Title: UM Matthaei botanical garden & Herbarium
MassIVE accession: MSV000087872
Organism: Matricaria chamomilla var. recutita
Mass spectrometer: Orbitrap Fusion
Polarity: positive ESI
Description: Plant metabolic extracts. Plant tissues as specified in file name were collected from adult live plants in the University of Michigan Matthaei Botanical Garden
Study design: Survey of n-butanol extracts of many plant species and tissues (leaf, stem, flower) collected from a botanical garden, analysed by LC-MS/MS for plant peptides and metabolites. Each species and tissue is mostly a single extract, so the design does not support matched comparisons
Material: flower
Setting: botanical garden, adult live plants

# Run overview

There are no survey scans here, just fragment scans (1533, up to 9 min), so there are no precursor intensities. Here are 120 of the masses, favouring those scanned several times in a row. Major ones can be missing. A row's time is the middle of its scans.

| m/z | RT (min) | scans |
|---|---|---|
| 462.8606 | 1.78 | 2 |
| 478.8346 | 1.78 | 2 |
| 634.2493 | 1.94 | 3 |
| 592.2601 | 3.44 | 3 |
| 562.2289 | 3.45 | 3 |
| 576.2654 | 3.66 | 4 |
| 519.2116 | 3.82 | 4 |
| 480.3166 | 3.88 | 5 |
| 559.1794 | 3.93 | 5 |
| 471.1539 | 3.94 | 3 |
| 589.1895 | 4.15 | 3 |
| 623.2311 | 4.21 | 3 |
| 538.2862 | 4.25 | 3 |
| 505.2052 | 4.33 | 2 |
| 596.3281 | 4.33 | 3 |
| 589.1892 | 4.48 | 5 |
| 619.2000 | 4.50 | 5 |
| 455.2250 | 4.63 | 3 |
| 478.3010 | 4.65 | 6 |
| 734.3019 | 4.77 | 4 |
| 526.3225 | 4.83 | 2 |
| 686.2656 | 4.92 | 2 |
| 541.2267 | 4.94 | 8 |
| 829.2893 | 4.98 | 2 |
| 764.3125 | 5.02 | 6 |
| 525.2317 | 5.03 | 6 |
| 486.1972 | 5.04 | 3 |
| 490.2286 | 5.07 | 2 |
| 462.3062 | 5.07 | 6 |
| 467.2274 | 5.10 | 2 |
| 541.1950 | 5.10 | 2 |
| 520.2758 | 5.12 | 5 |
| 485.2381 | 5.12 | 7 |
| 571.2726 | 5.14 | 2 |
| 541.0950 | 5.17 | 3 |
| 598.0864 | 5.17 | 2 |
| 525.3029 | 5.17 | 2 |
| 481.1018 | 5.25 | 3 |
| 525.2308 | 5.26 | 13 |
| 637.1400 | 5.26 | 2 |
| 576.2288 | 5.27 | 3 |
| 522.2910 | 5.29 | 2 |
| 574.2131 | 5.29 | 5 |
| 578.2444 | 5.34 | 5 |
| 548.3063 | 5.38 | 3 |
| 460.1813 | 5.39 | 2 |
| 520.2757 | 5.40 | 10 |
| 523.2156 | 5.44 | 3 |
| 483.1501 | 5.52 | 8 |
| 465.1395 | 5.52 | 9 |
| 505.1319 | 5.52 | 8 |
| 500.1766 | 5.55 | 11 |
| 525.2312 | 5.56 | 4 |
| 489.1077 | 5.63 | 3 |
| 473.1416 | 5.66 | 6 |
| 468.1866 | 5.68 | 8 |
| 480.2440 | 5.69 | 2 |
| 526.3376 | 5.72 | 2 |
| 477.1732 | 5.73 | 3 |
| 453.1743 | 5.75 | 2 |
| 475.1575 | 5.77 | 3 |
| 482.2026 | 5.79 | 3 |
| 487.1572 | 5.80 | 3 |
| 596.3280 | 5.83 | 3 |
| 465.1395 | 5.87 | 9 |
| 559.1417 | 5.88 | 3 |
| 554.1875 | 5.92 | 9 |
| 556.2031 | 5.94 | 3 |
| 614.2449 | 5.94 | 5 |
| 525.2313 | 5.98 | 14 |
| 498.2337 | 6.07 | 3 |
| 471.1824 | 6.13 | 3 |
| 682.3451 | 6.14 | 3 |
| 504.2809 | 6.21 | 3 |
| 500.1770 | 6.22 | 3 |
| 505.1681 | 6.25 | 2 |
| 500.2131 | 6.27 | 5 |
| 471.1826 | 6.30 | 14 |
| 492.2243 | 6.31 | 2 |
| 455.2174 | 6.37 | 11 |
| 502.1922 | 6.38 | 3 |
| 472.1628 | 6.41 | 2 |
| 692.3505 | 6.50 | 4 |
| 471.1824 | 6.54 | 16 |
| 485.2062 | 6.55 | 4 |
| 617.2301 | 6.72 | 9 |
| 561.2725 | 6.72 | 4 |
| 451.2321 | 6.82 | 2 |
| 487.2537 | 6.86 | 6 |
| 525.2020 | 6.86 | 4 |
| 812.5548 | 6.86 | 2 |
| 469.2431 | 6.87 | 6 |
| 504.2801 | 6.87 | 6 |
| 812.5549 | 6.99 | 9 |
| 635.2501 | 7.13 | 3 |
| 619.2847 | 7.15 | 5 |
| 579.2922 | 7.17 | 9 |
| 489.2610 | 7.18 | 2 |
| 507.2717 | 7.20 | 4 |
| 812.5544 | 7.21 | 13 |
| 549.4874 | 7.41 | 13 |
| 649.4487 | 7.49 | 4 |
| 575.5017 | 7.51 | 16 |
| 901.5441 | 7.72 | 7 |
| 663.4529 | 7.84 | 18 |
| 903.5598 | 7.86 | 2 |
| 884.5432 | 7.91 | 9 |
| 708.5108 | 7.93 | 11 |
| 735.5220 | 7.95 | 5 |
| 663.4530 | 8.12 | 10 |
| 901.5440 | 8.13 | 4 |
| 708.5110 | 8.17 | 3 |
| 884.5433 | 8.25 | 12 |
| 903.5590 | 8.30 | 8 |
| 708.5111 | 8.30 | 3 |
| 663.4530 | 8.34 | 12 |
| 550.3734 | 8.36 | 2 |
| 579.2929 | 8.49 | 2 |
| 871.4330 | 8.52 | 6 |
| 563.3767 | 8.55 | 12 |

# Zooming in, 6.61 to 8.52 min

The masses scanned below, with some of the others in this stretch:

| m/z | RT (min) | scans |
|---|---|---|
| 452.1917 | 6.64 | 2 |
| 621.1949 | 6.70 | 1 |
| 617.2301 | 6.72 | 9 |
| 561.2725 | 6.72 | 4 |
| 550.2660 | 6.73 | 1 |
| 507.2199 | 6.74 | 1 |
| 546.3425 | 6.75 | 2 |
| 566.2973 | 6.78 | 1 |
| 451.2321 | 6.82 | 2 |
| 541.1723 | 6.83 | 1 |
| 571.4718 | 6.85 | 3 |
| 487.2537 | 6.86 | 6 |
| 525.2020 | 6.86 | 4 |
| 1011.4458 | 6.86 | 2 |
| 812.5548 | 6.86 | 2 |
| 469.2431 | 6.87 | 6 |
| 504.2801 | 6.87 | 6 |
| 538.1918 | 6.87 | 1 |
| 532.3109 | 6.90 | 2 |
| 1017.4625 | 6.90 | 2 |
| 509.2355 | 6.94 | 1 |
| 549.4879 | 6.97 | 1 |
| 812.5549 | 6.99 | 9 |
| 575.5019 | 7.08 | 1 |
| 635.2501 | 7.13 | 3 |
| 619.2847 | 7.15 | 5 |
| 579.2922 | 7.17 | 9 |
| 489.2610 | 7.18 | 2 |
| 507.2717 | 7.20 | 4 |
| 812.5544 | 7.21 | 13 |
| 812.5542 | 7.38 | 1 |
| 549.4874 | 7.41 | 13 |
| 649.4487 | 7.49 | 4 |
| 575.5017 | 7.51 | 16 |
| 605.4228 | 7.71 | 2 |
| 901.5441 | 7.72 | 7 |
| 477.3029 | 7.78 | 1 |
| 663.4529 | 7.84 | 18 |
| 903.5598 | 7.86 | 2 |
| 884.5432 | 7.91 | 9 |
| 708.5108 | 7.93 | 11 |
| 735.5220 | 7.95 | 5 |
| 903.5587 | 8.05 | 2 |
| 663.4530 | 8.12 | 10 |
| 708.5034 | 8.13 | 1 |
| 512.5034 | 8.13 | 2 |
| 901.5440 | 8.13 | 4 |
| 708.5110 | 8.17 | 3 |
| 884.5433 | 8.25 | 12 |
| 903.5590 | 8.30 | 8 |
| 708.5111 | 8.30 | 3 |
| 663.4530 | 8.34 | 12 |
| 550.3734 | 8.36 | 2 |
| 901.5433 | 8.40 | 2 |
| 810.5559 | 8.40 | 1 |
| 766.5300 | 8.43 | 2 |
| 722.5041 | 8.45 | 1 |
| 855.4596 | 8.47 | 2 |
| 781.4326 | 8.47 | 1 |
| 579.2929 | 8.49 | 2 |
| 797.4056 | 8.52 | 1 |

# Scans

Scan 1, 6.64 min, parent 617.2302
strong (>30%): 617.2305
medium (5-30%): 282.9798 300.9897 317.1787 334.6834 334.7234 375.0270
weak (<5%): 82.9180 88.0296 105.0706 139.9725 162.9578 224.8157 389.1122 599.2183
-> Mass differences fit H2O to 599.2183. Fragments with one fitting formula: 105.0706 C8H9+. Ranked ion formulas (unconfirmed): C32H38N2NaO7S+, score 0.34. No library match.

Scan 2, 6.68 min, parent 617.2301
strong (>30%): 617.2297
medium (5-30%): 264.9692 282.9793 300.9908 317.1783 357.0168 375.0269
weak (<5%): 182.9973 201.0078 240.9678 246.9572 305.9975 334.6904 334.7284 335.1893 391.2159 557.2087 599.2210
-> Mass differences fit H2O to 599.2210, C2H4O2 to 557.2087. Formula: undetermined. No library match.

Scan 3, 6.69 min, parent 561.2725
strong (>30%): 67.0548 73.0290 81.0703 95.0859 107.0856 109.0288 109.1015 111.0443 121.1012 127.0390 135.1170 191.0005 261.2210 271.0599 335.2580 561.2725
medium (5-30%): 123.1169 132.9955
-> Tentative composition C27H45O10S+. (p = 0.76).
Peak formulas, by exact mass: 561.2725 = precursor; 335.2580 = C21H35O3+; 271.0599 = C15H11O5+; 261.2210 = C18H29O+; 191.0005 = C6H7O5S+; 135.1170 = C10H15+; 132.9955 = C4H5O3S+; 127.0390 = C6H7O3+; 123.1169 = C9H15+; 121.1012 = C9H13+; 111.0443 = C6H7O2+; 109.1015 = C8H13+; 109.0288 = C6H5O2+; 107.0856 = C8H11+; 95.0859 = C7H11+; 81.0703 = C6H9+; 73.0290 = C3H5O2+; 67.0548 = C5H7+

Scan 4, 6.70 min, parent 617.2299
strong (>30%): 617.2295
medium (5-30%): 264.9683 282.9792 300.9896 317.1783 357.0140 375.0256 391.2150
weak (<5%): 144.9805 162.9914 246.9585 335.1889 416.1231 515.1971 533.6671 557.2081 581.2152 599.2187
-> Mass differences fit H2O to 599.2187, C2H4O2 to 557.2081. Formula: undetermined. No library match.

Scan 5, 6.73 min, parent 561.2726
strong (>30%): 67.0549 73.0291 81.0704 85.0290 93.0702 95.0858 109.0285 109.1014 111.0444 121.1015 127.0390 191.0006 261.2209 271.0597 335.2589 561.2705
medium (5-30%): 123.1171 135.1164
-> Tentative composition C27H45O10S+. (p = 0.76).
Peak formulas, by exact mass: 561.2705 = precursor; 335.2589 = C21H35O3+; 271.0597 = C15H11O5+; 261.2209 = C18H29O+; 191.0006 = C6H7O5S+; 135.1164 = C10H15+; 127.0390 = C6H7O3+; 123.1171 = C9H15+; 121.1015 = C9H13+; 111.0444 = C6H7O2+; 109.1014 = C8H13+; 109.0285 = C6H5O2+; 95.0858 = C7H11+; 93.0702 = C7H9+; 85.0290 = C4H5O2+; 81.0704 = C6H9+; 73.0291 = C3H5O2+; 67.0549 = C5H7+

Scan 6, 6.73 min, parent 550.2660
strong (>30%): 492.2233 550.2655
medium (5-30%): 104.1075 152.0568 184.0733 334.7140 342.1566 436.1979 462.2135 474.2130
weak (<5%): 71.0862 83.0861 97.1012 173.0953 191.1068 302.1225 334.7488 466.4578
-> Fragments with one fitting formula: 104.1075 C5H14NO+, 97.1012 C7H13+, 83.0861 C6H11+, 71.0862 C5H11+. Often a marker: 104.1075 (choline); isomers are possible. Formula: undetermined. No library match.

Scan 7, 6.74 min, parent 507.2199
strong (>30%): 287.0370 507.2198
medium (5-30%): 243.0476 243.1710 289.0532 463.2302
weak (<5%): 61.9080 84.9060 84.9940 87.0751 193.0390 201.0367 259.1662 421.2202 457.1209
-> Likely formula C24H36O10 ([M+Na]+, ion C24H36NaO10+). (p = 0.81).
Peak formulas, by exact mass: 507.2198 = precursor; 463.2302 = C23H36NaO8+; 289.0532 = C9H14NaO9+; 287.0370 = C9H12NaO9+; 259.1662 = C15H24NaO2+; 243.1710 = C15H24NaO+; 243.0476 = C8H12NaO7+

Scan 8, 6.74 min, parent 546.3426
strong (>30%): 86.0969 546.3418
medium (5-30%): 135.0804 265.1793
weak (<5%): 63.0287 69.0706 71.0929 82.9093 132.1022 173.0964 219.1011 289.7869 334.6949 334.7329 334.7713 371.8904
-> Tentative composition C31H48NO7+. (p = 0.68).
Peak formulas, by exact mass: 546.3418 = precursor; 265.1793 = C16H25O3+; 135.0804 = C9H11O+; 86.0969 = C5H12N+

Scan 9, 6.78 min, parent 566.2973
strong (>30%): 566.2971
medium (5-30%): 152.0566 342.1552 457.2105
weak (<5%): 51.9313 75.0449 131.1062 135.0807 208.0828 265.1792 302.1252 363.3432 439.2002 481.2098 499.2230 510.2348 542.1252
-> Fragments with one fitting formula: 135.0807 C9H11O+, 75.0449 C3H7O2+. Formula: undetermined. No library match.

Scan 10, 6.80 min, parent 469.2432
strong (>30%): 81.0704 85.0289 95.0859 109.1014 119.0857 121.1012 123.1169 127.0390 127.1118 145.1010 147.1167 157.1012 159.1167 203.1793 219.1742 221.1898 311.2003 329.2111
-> Tentative composition C24H37O9+. (p = 0.81).
Peak formulas, by exact mass: 329.2111 = C21H29O3+; 311.2003 = C21H27O2+; 221.1898 = C15H25O+; 219.1742 = C15H23O+; 203.1793 = C15H23+; 159.1167 = C12H15+; 157.1012 = C12H13+; 147.1167 = C11H15+; 145.1010 = C11H13+; 127.1118 = C8H15O+; 127.0390 = C6H7O3+; 123.1169 = C9H15+; 121.1012 = C9H13+; 119.0857 = C9H11+; 109.1014 = C8H13+; 95.0859 = C7H11+; 85.0289 = C4H5O2+; 81.0704 = C6H9+

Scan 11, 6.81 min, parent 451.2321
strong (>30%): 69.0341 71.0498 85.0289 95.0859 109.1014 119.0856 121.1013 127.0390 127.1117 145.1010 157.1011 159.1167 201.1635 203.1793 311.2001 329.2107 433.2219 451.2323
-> Tentative composition C24H35O8+. (p = 0.82).
Peak formulas, by exact mass: 451.2323 = precursor; 433.2219 = C24H33O7+; 329.2107 = C21H29O3+; 311.2001 = C21H27O2+; 203.1793 = C15H23+; 201.1635 = C15H21+; 159.1167 = C12H15+; 157.1011 = C12H13+; 145.1010 = C11H13+; 127.1117 = C8H15O+; 127.0390 = C6H7O3+; 121.1013 = C9H13+; 119.0856 = C9H11+; 109.1014 = C8H13+; 95.0859 = C7H11+; 85.0289 = C4H5O2+; 71.0498 = C4H7O+; 69.0341 = C4H5O+

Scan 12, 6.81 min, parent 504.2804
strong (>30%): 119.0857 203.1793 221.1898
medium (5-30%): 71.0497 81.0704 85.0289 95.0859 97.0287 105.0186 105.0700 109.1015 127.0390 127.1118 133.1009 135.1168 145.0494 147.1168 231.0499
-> Likely formula C24H38O10 ([M+NH4]+, ion C24H42NO10+). (p = 0.97).
Peak formulas, by exact mass: 231.0499 = C9H11O7+; 221.1898 = C15H25O+; 203.1793 = C15H23+; 147.1168 = C11H15+; 145.0494 = C6H9O4+; 135.1168 = C10H15+; 133.1009 = C10H13+; 127.1118 = C8H15O+; 127.0390 = C6H7O3+; 119.0857 = C9H11+; 109.1015 = C8H13+; 105.0700 = C8H9+; 105.0186 = C3H5O4+; 97.0287 = C5H5O2+; 95.0859 = C7H11+; 85.0289 = C4H5O2+; 81.0704 = C6H9+; 71.0497 = C4H7O+

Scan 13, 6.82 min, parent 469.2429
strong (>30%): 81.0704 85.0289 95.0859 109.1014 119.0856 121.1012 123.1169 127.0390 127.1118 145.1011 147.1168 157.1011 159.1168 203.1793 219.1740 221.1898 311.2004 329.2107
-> Tentative composition C24H37O9+. (p = 0.86).
Peak formulas, by exact mass: 329.2107 = C21H29O3+; 311.2004 = C21H27O2+; 221.1898 = C15H25O+; 219.1740 = C15H23O+; 203.1793 = C15H23+; 159.1168 = C12H15+; 157.1011 = C12H13+; 147.1168 = C11H15+; 145.1011 = C11H13+; 127.1118 = C8H15O+; 127.0390 = C6H7O3+; 123.1169 = C9H15+; 121.1012 = C9H13+; 119.0856 = C9H11+; 109.1014 = C8H13+; 95.0859 = C7H11+; 85.0289 = C4H5O2+; 81.0704 = C6H9+

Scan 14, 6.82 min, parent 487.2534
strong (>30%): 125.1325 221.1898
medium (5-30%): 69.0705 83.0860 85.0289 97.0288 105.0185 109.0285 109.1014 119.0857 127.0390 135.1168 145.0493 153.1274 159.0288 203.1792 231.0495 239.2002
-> Appears at about the same time as scan 12, and the two masses fit one molecule, C24H38O10, as [M+NH4]+ there and [M+H]+ here. That would make the ion C24H39O10+.
Peak formulas, by exact mass: 239.2002 = C15H27O2+; 231.0495 = C9H11O7+; 221.1898 = C15H25O+; 203.1792 = C15H23+; 159.0288 = C6H7O5+; 153.1274 = C10H17O+; 145.0493 = C6H9O4+; 135.1168 = C10H15+; 127.0390 = C6H7O3+; 125.1325 = C9H17+; 119.0857 = C9H11+; 109.1014 = C8H13+; 109.0285 = C6H5O2+; 105.0185 = C3H5O4+; 97.0288 = C5H5O2+; 85.0289 = C4H5O2+; 83.0860 = C6H11+; 69.0705 = C5H9+

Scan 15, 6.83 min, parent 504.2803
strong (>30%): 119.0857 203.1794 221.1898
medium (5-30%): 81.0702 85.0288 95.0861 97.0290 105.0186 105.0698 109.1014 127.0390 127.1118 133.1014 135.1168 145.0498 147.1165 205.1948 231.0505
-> Likely formula C24H38O10 ([M+NH4]+, ion C24H42NO10+). (p = 0.97).
Peak formulas, by exact mass: 231.0505 = C9H11O7+; 221.1898 = C15H25O+; 205.1948 = C15H25+; 203.1794 = C15H23+; 147.1165 = C11H15+; 145.0498 = C6H9O4+; 135.1168 = C10H15+; 133.1014 = C10H13+; 127.1118 = C8H15O+; 127.0390 = C6H7O3+; 119.0857 = C9H11+; 109.1014 = C8H13+; 105.0698 = C8H9+; 105.0186 = C3H5O4+; 97.0290 = C5H5O2+; 95.0861 = C7H11+; 85.0288 = C4H5O2+; 81.0702 = C6H9+

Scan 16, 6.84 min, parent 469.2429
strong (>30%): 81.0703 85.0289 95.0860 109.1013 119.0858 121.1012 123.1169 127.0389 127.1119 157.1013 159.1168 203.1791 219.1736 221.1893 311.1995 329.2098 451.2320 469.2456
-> Tentative composition C24H37O9+. (p = 0.72).
Peak formulas, by exact mass: 469.2456 = precursor; 451.2320 = C24H35O8+; 329.2098 = C21H29O3+; 311.1995 = C21H27O2+; 221.1893 = C15H25O+; 219.1736 = C15H23O+; 203.1791 = C15H23+; 159.1168 = C12H15+; 157.1013 = C12H13+; 127.1119 = C8H15O+; 127.0389 = C6H7O3+; 123.1169 = C9H15+; 121.1012 = C9H13+; 119.0858 = C9H11+; 109.1013 = C8H13+; 95.0860 = C7H11+; 85.0289 = C4H5O2+; 81.0703 = C6H9+

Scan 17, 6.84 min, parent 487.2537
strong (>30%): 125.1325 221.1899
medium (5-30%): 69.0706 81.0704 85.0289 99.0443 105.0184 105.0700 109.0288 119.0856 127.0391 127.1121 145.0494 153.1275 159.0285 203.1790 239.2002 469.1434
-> Comes out with scan 12, and together they fit one molecule, C24H38O10, as [M+NH4]+ there and [M+H]+ here. The ion is then C24H39O10+.
Peak formulas, by exact mass: 239.2002 = C15H27O2+; 221.1899 = C15H25O+; 203.1790 = C15H23+; 159.0285 = C6H7O5+; 153.1275 = C10H17O+; 145.0494 = C6H9O4+; 127.1121 = C8H15O+; 127.0391 = C6H7O3+; 125.1325 = C9H17+; 119.0856 = C9H11+; 109.0288 = C6H5O2+; 105.0700 = C8H9+; 105.0184 = C3H5O4+; 99.0443 = C5H7O2+; 85.0289 = C4H5O2+; 81.0704 = C6H9+; 69.0706 = C5H9+

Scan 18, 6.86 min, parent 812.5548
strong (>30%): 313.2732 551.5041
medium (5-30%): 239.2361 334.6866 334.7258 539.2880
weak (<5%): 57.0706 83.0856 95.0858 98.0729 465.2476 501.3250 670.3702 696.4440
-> Lipid: SQDG 16:0_16:0 (C41H78O12S, [M+NH4]+).
Peak formulas, by exact mass: 551.5041 = C35H67O4+; 539.2880 = C25H47O10S+; 313.2732 = C19H37O3+; 239.2361 = C16H31O+; 57.0706 = C4H9+

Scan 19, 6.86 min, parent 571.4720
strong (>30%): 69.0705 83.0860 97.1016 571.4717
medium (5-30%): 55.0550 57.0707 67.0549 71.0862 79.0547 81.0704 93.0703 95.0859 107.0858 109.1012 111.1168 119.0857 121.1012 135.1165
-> Composition C37H63O4+; not identified further. (p = 0.99). Likely class: Glycerolipids.
Peak formulas, by exact mass: 571.4717 = precursor; 135.1165 = C10H15+; 121.1012 = C9H13+; 119.0857 = C9H11+; 111.1168 = C8H15+; 109.1012 = C8H13+; 107.0858 = C8H11+; 97.1016 = C7H13+; 95.0859 = C7H11+; 93.0703 = C7H9+; 83.0860 = C6H11+; 81.0704 = C6H9+; 79.0547 = C6H7+; 71.0862 = C5H11+; 69.0705 = C5H9+; 67.0549 = C5H7+; 57.0707 = C4H9+; 55.0550 = C4H7+

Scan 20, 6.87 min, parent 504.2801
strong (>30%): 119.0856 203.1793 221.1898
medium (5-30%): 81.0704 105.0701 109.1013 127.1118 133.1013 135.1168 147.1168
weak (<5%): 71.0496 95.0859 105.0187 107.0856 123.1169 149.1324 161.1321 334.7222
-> Likely formula C24H38O10 ([M+NH4]+, ion C24H42NO10+). (p = 0.99).
Peak formulas, by exact mass: 221.1898 = C15H25O+; 203.1793 = C15H23+; 147.1168 = C11H15+; 135.1168 = C10H15+; 133.1013 = C10H13+; 127.1118 = C8H15O+; 119.0856 = C9H11+; 109.1013 = C8H13+; 105.0701 = C8H9+; 81.0704 = C6H9+; 71.0496 = C4H7O+

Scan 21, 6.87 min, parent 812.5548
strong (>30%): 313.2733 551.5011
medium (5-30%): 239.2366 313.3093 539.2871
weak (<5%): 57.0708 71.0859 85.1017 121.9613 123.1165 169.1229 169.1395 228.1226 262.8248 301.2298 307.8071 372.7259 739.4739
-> SQDG 16:0_16:0, C41H78O12S, [M+NH4]+; sulfoquinovosyldiacylglycerol by its class-specific fragments.
Peak formulas, by exact mass: 551.5011 = C35H67O4+; 539.2871 = C25H47O10S+; 313.3093 = C20H41O2+; 313.2733 = C19H37O3+; 239.2366 = C16H31O+; 123.1165 = C9H15+

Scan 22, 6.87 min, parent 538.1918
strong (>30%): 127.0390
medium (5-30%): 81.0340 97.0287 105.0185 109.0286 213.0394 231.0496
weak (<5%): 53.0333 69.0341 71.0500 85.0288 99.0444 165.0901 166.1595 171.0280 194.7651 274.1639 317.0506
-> Likely formula C25H28O12 ([M+NH4]+, ion C25H32NO12+). (p = 0.95).
Peak formulas, by exact mass: 231.0496 = C9H11O7+; 213.0394 = C9H9O6+; 127.0390 = C6H7O3+; 109.0286 = C6H5O2+; 105.0185 = C3H5O4+; 97.0287 = C5H5O2+; 85.0288 = C4H5O2+; 81.0340 = C5H5O+; 69.0341 = C4H5O+

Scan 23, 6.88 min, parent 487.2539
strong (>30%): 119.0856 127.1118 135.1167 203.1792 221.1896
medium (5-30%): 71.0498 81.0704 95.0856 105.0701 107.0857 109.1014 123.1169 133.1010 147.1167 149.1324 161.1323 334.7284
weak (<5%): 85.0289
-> Appears at about the same time as scan 12, and the two masses fit one molecule, C24H38O10, as [M+NH4]+ there and [M+H]+ here. The ion is then C24H39O10+.
Peak formulas, by exact mass: 221.1896 = C15H25O+; 203.1792 = C15H23+; 161.1323 = C12H17+; 149.1324 = C11H17+; 147.1167 = C11H15+; 135.1167 = C10H15+; 133.1010 = C10H13+; 127.1118 = C8H15O+; 123.1169 = C9H15+; 119.0856 = C9H11+; 109.1014 = C8H13+; 107.0857 = C8H11+; 105.0701 = C8H9+; 95.0856 = C7H11+; 85.0289 = C4H5O2+; 81.0704 = C6H9+; 71.0498 = C4H7O+

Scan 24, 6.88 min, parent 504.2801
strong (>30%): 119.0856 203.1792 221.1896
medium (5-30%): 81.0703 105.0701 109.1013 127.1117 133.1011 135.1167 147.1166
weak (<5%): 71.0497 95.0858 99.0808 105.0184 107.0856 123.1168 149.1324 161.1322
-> Likely formula C24H38O10 ([M+NH4]+, ion C24H42NO10+). (p = 0.99).
Peak formulas, by exact mass: 221.1896 = C15H25O+; 203.1792 = C15H23+; 147.1166 = C11H15+; 135.1167 = C10H15+; 133.1011 = C10H13+; 127.1117 = C8H15O+; 119.0856 = C9H11+; 109.1013 = C8H13+; 105.0701 = C8H9+; 81.0703 = C6H9+; 71.0497 = C4H7O+

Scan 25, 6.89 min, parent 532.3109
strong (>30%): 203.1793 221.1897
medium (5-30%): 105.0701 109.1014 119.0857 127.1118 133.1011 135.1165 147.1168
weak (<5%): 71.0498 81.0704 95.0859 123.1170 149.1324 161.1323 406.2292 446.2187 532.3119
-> Tentative composition C26H46NO10+. (p = 0.63).
Peak formulas, by exact mass: 532.3119 = precursor; 221.1897 = C15H25O+; 203.1793 = C15H23+; 147.1168 = C11H15+; 135.1165 = C10H15+; 133.1011 = C10H13+; 127.1118 = C8H15O+; 119.0857 = C9H11+; 109.1014 = C8H13+; 105.0701 = C8H9+

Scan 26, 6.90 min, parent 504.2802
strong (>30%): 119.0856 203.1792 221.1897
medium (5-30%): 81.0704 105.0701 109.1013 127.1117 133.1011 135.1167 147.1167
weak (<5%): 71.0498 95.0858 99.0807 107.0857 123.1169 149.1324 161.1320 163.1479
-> Likely formula C24H38O10 ([M+NH4]+, ion C24H42NO10+). (p = 0.99).
Peak formulas, by exact mass: 221.1897 = C15H25O+; 203.1792 = C15H23+; 147.1167 = C11H15+; 135.1167 = C10H15+; 133.1011 = C10H13+; 127.1117 = C8H15O+; 119.0856 = C9H11+; 109.1013 = C8H13+; 105.0701 = C8H9+; 81.0704 = C6H9+; 71.0498 = C4H7O+

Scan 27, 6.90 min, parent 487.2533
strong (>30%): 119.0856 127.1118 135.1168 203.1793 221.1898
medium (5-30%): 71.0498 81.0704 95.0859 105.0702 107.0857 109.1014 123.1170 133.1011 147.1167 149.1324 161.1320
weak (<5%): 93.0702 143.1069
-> Appears at about the same time as scan 12, and the two masses fit one molecule, C24H38O10, as [M+NH4]+ there and [M+H]+ here. That would make the ion C24H39O10+.
Peak formulas, by exact mass: 221.1898 = C15H25O+; 203.1793 = C15H23+; 161.1320 = C12H17+; 149.1324 = C11H17+; 147.1167 = C11H15+; 135.1168 = C10H15+; 133.1011 = C10H13+; 127.1118 = C8H15O+; 123.1170 = C9H15+; 119.0856 = C9H11+; 109.1014 = C8H13+; 107.0857 = C8H11+; 105.0702 = C8H9+; 95.0859 = C7H11+; 81.0704 = C6H9+; 71.0498 = C4H7O+

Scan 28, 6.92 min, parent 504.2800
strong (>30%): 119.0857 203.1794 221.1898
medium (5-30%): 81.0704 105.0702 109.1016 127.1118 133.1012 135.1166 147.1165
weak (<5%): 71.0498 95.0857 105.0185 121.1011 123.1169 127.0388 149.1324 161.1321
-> Likely formula C24H38O10 ([M+NH4]+, ion C24H42NO10+). (p = 0.99).
Peak formulas, by exact mass: 221.1898 = C15H25O+; 203.1794 = C15H23+; 147.1165 = C11H15+; 135.1166 = C10H15+; 133.1012 = C10H13+; 127.1118 = C8H15O+; 119.0857 = C9H11+; 109.1016 = C8H13+; 105.0702 = C8H9+; 81.0704 = C6H9+

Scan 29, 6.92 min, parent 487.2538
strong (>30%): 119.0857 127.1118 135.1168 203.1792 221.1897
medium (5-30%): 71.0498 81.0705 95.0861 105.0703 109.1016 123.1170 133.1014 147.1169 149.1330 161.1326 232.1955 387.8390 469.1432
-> Elutes with scan 12, and the two masses fit one molecule, C24H38O10, as [M+NH4]+ there and [M+H]+ here. So this ion is probably C24H39O10+.
Peak formulas, by exact mass: 221.1897 = C15H25O+; 203.1792 = C15H23+; 161.1326 = C12H17+; 149.1330 = C11H17+; 147.1169 = C11H15+; 135.1168 = C10H15+; 133.1014 = C10H13+; 127.1118 = C8H15O+; 123.1170 = C9H15+; 119.0857 = C9H11+; 109.1016 = C8H13+; 105.0703 = C8H9+; 95.0861 = C7H11+; 81.0705 = C6H9+; 71.0498 = C4H7O+

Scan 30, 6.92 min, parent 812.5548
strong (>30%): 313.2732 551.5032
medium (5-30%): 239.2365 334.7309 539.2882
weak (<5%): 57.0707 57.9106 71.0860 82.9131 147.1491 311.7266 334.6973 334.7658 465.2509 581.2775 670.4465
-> SQDG 16:0_16:0, C41H78O12S, [M+NH4]+; sulfoquinovosyldiacylglycerol by its class-specific fragments. The spectrum gives chain length, not branching or attachment site.
Peak formulas, by exact mass: 551.5032 = C35H67O4+; 539.2882 = C25H47O10S+; 465.2509 = C22H41O8S+; 313.2732 = C19H37O3+; 239.2365 = C16H31O+; 71.0860 = C5H11+

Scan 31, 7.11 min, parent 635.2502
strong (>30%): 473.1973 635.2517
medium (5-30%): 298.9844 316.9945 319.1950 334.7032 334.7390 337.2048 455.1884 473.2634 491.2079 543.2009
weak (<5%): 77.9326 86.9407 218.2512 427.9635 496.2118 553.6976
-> Mass differences fit C6H10O5 to 473.1973, C6H12O6 to 455.1884. Formula: undetermined. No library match.

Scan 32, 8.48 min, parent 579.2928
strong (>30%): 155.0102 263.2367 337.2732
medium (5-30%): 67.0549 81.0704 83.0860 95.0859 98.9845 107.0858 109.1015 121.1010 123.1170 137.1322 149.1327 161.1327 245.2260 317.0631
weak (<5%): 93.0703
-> Tentative composition C27H48O11P+. (p = 0.81). Likely class: Glycerophospholipids.
Peak formulas, by exact mass: 337.2732 = C21H37O3+; 317.0631 = C9H18O10P+; 263.2367 = C18H31O+; 245.2260 = C18H29+; 161.1327 = C12H17+; 155.0102 = C3H8O5P+; 149.1327 = C11H17+; 137.1322 = C10H17+; 123.1170 = C9H15+; 121.1010 = C9H13+; 109.1015 = C8H13+; 107.0858 = C8H11+; 98.9845 = H4O4P+; 95.0859 = C7H11+; 93.0703 = C7H9+; 83.0860 = C6H11+; 81.0704 = C6H9+; 67.0549 = C5H7+

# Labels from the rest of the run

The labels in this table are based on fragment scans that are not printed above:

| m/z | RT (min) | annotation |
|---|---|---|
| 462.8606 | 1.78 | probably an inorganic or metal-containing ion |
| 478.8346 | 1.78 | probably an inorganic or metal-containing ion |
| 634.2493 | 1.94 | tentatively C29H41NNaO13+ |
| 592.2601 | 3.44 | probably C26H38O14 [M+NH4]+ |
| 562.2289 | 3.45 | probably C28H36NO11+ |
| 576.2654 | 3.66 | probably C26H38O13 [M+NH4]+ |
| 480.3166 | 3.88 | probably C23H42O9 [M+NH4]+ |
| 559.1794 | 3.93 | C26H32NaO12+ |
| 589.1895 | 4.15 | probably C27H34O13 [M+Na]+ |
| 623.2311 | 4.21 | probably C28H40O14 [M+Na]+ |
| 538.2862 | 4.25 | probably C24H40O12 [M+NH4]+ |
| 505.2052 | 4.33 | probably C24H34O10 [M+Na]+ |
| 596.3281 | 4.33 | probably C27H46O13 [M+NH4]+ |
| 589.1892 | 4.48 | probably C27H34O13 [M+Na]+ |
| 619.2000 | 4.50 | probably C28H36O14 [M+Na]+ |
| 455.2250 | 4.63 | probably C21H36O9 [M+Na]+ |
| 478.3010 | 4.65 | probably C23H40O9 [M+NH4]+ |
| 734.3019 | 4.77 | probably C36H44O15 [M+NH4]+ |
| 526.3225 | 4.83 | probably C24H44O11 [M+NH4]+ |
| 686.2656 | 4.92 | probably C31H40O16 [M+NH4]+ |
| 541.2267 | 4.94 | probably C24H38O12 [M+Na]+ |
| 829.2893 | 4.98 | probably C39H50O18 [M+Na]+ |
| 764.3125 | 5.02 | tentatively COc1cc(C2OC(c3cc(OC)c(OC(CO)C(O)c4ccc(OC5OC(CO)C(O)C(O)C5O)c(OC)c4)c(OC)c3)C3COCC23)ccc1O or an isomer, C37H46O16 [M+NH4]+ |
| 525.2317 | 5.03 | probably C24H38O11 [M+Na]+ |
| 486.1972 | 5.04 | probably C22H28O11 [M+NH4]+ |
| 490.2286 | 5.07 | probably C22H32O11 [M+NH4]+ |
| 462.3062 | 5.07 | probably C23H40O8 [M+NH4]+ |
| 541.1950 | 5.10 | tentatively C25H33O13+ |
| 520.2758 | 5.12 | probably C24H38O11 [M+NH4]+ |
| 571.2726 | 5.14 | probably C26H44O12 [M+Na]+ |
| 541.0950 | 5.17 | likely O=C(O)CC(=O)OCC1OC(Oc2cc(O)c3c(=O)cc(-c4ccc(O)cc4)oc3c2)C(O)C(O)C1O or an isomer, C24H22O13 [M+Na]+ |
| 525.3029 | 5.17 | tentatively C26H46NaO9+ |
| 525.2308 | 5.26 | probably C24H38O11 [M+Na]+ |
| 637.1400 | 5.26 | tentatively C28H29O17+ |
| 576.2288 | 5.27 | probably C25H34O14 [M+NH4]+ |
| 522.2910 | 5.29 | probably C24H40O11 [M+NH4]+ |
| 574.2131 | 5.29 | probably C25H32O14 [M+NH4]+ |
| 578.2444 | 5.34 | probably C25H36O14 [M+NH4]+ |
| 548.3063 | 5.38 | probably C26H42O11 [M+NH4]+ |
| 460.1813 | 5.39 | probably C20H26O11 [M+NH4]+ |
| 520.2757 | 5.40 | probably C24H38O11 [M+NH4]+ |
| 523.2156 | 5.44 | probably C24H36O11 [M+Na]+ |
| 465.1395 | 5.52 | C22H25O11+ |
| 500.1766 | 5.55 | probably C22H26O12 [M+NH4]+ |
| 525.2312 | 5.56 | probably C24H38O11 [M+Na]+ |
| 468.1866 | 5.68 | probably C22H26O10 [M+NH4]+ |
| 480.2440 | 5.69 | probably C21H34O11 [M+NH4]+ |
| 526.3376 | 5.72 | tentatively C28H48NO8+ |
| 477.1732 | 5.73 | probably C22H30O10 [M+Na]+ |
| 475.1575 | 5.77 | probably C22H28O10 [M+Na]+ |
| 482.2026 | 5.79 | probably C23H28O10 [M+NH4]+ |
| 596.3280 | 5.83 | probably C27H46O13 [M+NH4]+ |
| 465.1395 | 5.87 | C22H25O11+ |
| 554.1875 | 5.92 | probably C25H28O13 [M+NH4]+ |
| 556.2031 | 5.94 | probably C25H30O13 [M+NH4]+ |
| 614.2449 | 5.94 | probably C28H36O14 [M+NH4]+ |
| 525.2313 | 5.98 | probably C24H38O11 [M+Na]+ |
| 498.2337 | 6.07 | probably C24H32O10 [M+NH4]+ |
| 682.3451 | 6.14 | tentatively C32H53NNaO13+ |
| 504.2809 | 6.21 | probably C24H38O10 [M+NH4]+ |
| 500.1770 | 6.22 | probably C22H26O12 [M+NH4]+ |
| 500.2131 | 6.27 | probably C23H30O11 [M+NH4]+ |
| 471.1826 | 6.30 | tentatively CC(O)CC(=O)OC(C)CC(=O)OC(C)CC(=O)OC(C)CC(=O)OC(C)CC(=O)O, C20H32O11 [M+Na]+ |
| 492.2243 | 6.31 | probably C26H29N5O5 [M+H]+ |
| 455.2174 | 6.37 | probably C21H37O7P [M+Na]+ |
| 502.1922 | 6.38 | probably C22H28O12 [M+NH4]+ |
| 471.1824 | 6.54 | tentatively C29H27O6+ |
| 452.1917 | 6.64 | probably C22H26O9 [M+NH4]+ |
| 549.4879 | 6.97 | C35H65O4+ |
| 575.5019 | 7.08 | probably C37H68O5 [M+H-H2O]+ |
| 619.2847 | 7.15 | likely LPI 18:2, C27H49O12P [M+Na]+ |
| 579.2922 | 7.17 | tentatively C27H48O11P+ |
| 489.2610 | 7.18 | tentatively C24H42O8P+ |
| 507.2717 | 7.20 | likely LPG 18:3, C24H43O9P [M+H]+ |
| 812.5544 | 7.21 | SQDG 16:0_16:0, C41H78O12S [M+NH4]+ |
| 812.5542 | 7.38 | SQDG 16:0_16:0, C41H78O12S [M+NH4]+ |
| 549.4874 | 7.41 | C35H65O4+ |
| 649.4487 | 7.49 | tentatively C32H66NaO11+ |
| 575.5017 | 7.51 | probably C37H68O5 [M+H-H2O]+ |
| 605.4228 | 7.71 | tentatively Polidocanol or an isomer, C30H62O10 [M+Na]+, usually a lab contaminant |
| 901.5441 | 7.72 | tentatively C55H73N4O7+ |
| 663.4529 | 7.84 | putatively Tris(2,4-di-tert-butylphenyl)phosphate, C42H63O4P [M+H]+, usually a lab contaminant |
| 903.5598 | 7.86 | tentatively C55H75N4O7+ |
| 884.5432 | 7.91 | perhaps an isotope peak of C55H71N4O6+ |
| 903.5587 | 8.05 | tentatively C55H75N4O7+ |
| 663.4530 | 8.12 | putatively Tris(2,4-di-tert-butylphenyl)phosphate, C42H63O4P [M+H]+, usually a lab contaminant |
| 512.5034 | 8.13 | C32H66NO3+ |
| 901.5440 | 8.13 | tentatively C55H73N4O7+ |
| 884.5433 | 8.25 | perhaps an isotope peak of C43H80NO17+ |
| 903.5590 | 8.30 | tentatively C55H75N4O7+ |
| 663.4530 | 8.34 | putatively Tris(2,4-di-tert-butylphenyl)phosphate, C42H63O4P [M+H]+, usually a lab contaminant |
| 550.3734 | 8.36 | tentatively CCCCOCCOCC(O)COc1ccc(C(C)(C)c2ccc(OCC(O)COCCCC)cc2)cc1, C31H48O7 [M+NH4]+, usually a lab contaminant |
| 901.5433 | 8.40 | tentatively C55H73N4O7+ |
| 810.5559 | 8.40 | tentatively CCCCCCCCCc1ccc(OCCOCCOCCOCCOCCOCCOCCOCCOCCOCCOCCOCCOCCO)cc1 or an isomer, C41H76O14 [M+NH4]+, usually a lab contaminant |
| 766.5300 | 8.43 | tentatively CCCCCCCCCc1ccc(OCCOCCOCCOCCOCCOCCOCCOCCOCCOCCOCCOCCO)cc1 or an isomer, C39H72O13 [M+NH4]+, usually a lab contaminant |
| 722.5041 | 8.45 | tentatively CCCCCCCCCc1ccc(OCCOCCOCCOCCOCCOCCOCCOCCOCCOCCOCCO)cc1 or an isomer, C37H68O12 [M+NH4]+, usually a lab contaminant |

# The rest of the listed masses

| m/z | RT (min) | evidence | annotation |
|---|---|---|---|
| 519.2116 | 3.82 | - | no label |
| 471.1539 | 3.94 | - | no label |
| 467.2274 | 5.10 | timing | probably [M+H-2H2O]+ of the molecule that gives 520.2758 (C24H38O11) |
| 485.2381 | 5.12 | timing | probably [M+H-H2O]+ of the molecule that gives 520.2758 (C24H38O11) |
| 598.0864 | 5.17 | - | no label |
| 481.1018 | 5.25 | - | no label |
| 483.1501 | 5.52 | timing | probably [M+H]+ of the molecule that gives 500.1766 (C22H26O12) |
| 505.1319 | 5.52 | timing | probably [M+Na]+ of the molecule that gives 500.1766 (C22H26O12) |
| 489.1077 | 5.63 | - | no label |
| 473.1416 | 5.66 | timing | probably [M+Na]+ of the molecule that gives 468.1866 (C22H26O10) |
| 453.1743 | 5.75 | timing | probably [M+H]+ of the molecule that gives 475.1575 (C22H28O10) |
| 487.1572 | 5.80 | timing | probably [M+Na]+ of the molecule that gives 482.2026 (C23H28O10) |
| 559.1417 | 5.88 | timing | probably [M+Na]+ of the molecule that gives 554.1875 (C25H28O13) |
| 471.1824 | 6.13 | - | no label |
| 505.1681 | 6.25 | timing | probably [M+Na]+ of the molecule that gives 500.2131 (C23H30O11) |
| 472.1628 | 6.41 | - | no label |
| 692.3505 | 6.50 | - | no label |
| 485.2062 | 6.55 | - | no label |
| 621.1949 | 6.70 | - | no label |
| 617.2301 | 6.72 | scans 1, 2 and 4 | no label |
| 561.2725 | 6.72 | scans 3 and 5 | tentatively C27H45O10S+ |
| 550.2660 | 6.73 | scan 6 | no label |
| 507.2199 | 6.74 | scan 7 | probably C24H36O10 [M+Na]+ |
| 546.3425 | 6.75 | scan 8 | tentatively C31H48NO7+ |
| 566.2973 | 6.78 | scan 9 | no label |
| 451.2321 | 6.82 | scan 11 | tentatively C24H35O8+ |
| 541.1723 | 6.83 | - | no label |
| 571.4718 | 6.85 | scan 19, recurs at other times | C37H63O4+ (perhaps background, or a peak's tail) |
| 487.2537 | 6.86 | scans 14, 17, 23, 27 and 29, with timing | probably [M+H]+ of the molecule that gives 504.2801 (C24H38O10) |
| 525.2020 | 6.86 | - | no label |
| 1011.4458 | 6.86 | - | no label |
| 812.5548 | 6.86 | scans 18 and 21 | SQDG 16:0_16:0, C41H78O12S [M+NH4]+ |
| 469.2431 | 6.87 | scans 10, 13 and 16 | tentatively C24H37O9+ |
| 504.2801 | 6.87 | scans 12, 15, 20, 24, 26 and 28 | probably C24H38O10 [M+NH4]+ |
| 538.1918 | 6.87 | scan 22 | probably C25H28O12 [M+NH4]+ |
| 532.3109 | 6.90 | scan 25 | tentatively C26H46NO10+ |
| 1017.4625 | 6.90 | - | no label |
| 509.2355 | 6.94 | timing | probably [M+Na]+ of the molecule that gives 504.2801 (C24H38O10) |
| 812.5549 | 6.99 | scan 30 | SQDG 16:0_16:0, C41H78O12S [M+NH4]+ |
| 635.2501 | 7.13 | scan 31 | no label |
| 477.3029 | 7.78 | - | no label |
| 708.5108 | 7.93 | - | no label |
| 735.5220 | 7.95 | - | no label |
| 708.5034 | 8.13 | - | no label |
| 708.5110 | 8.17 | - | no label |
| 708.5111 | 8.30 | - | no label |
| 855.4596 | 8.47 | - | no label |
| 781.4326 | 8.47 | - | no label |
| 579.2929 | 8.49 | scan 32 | tentatively C27H48O11P+ |
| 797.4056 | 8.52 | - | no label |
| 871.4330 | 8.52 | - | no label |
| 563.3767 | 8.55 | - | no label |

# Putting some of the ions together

- At 5.12 min, 3 masses probably come from one molecule, C24H38O11: 520.2758 [M+NH4]+, 485.2381 [M+H-H2O]+ and 467.2274 [M+H-2H2O]+.
- At 5.55 min, 3 masses probably come from one molecule, C22H26O12: 500.1766 [M+NH4]+, 483.1501 [M+H]+ and 505.1319 [M+Na]+.
- At 5.68 min, 2 masses probably come from one molecule, C22H26O10: 468.1866 [M+NH4]+ and 473.1416 [M+Na]+.
- At 5.77 min, 2 masses probably come from one molecule, C22H28O10: 475.1575 [M+Na]+ and 453.1743 [M+H]+.
- At 5.79 min, 2 masses probably come from one molecule, C23H28O10: 482.2026 [M+NH4]+ and 487.1572 [M+Na]+.
- At 5.92 min, 2 masses probably come from one molecule, C25H28O13: 554.1875 [M+NH4]+ and 559.1417 [M+Na]+.
- At 6.27 min, 2 masses probably come from one molecule, C23H30O11: 500.2131 [M+NH4]+ and 505.1681 [M+Na]+.
- At 6.87 min, 3 masses probably come from one molecule, C24H38O10: 504.2801 [M+NH4]+, 487.2537 [M+H]+ and 509.2355 [M+Na]+.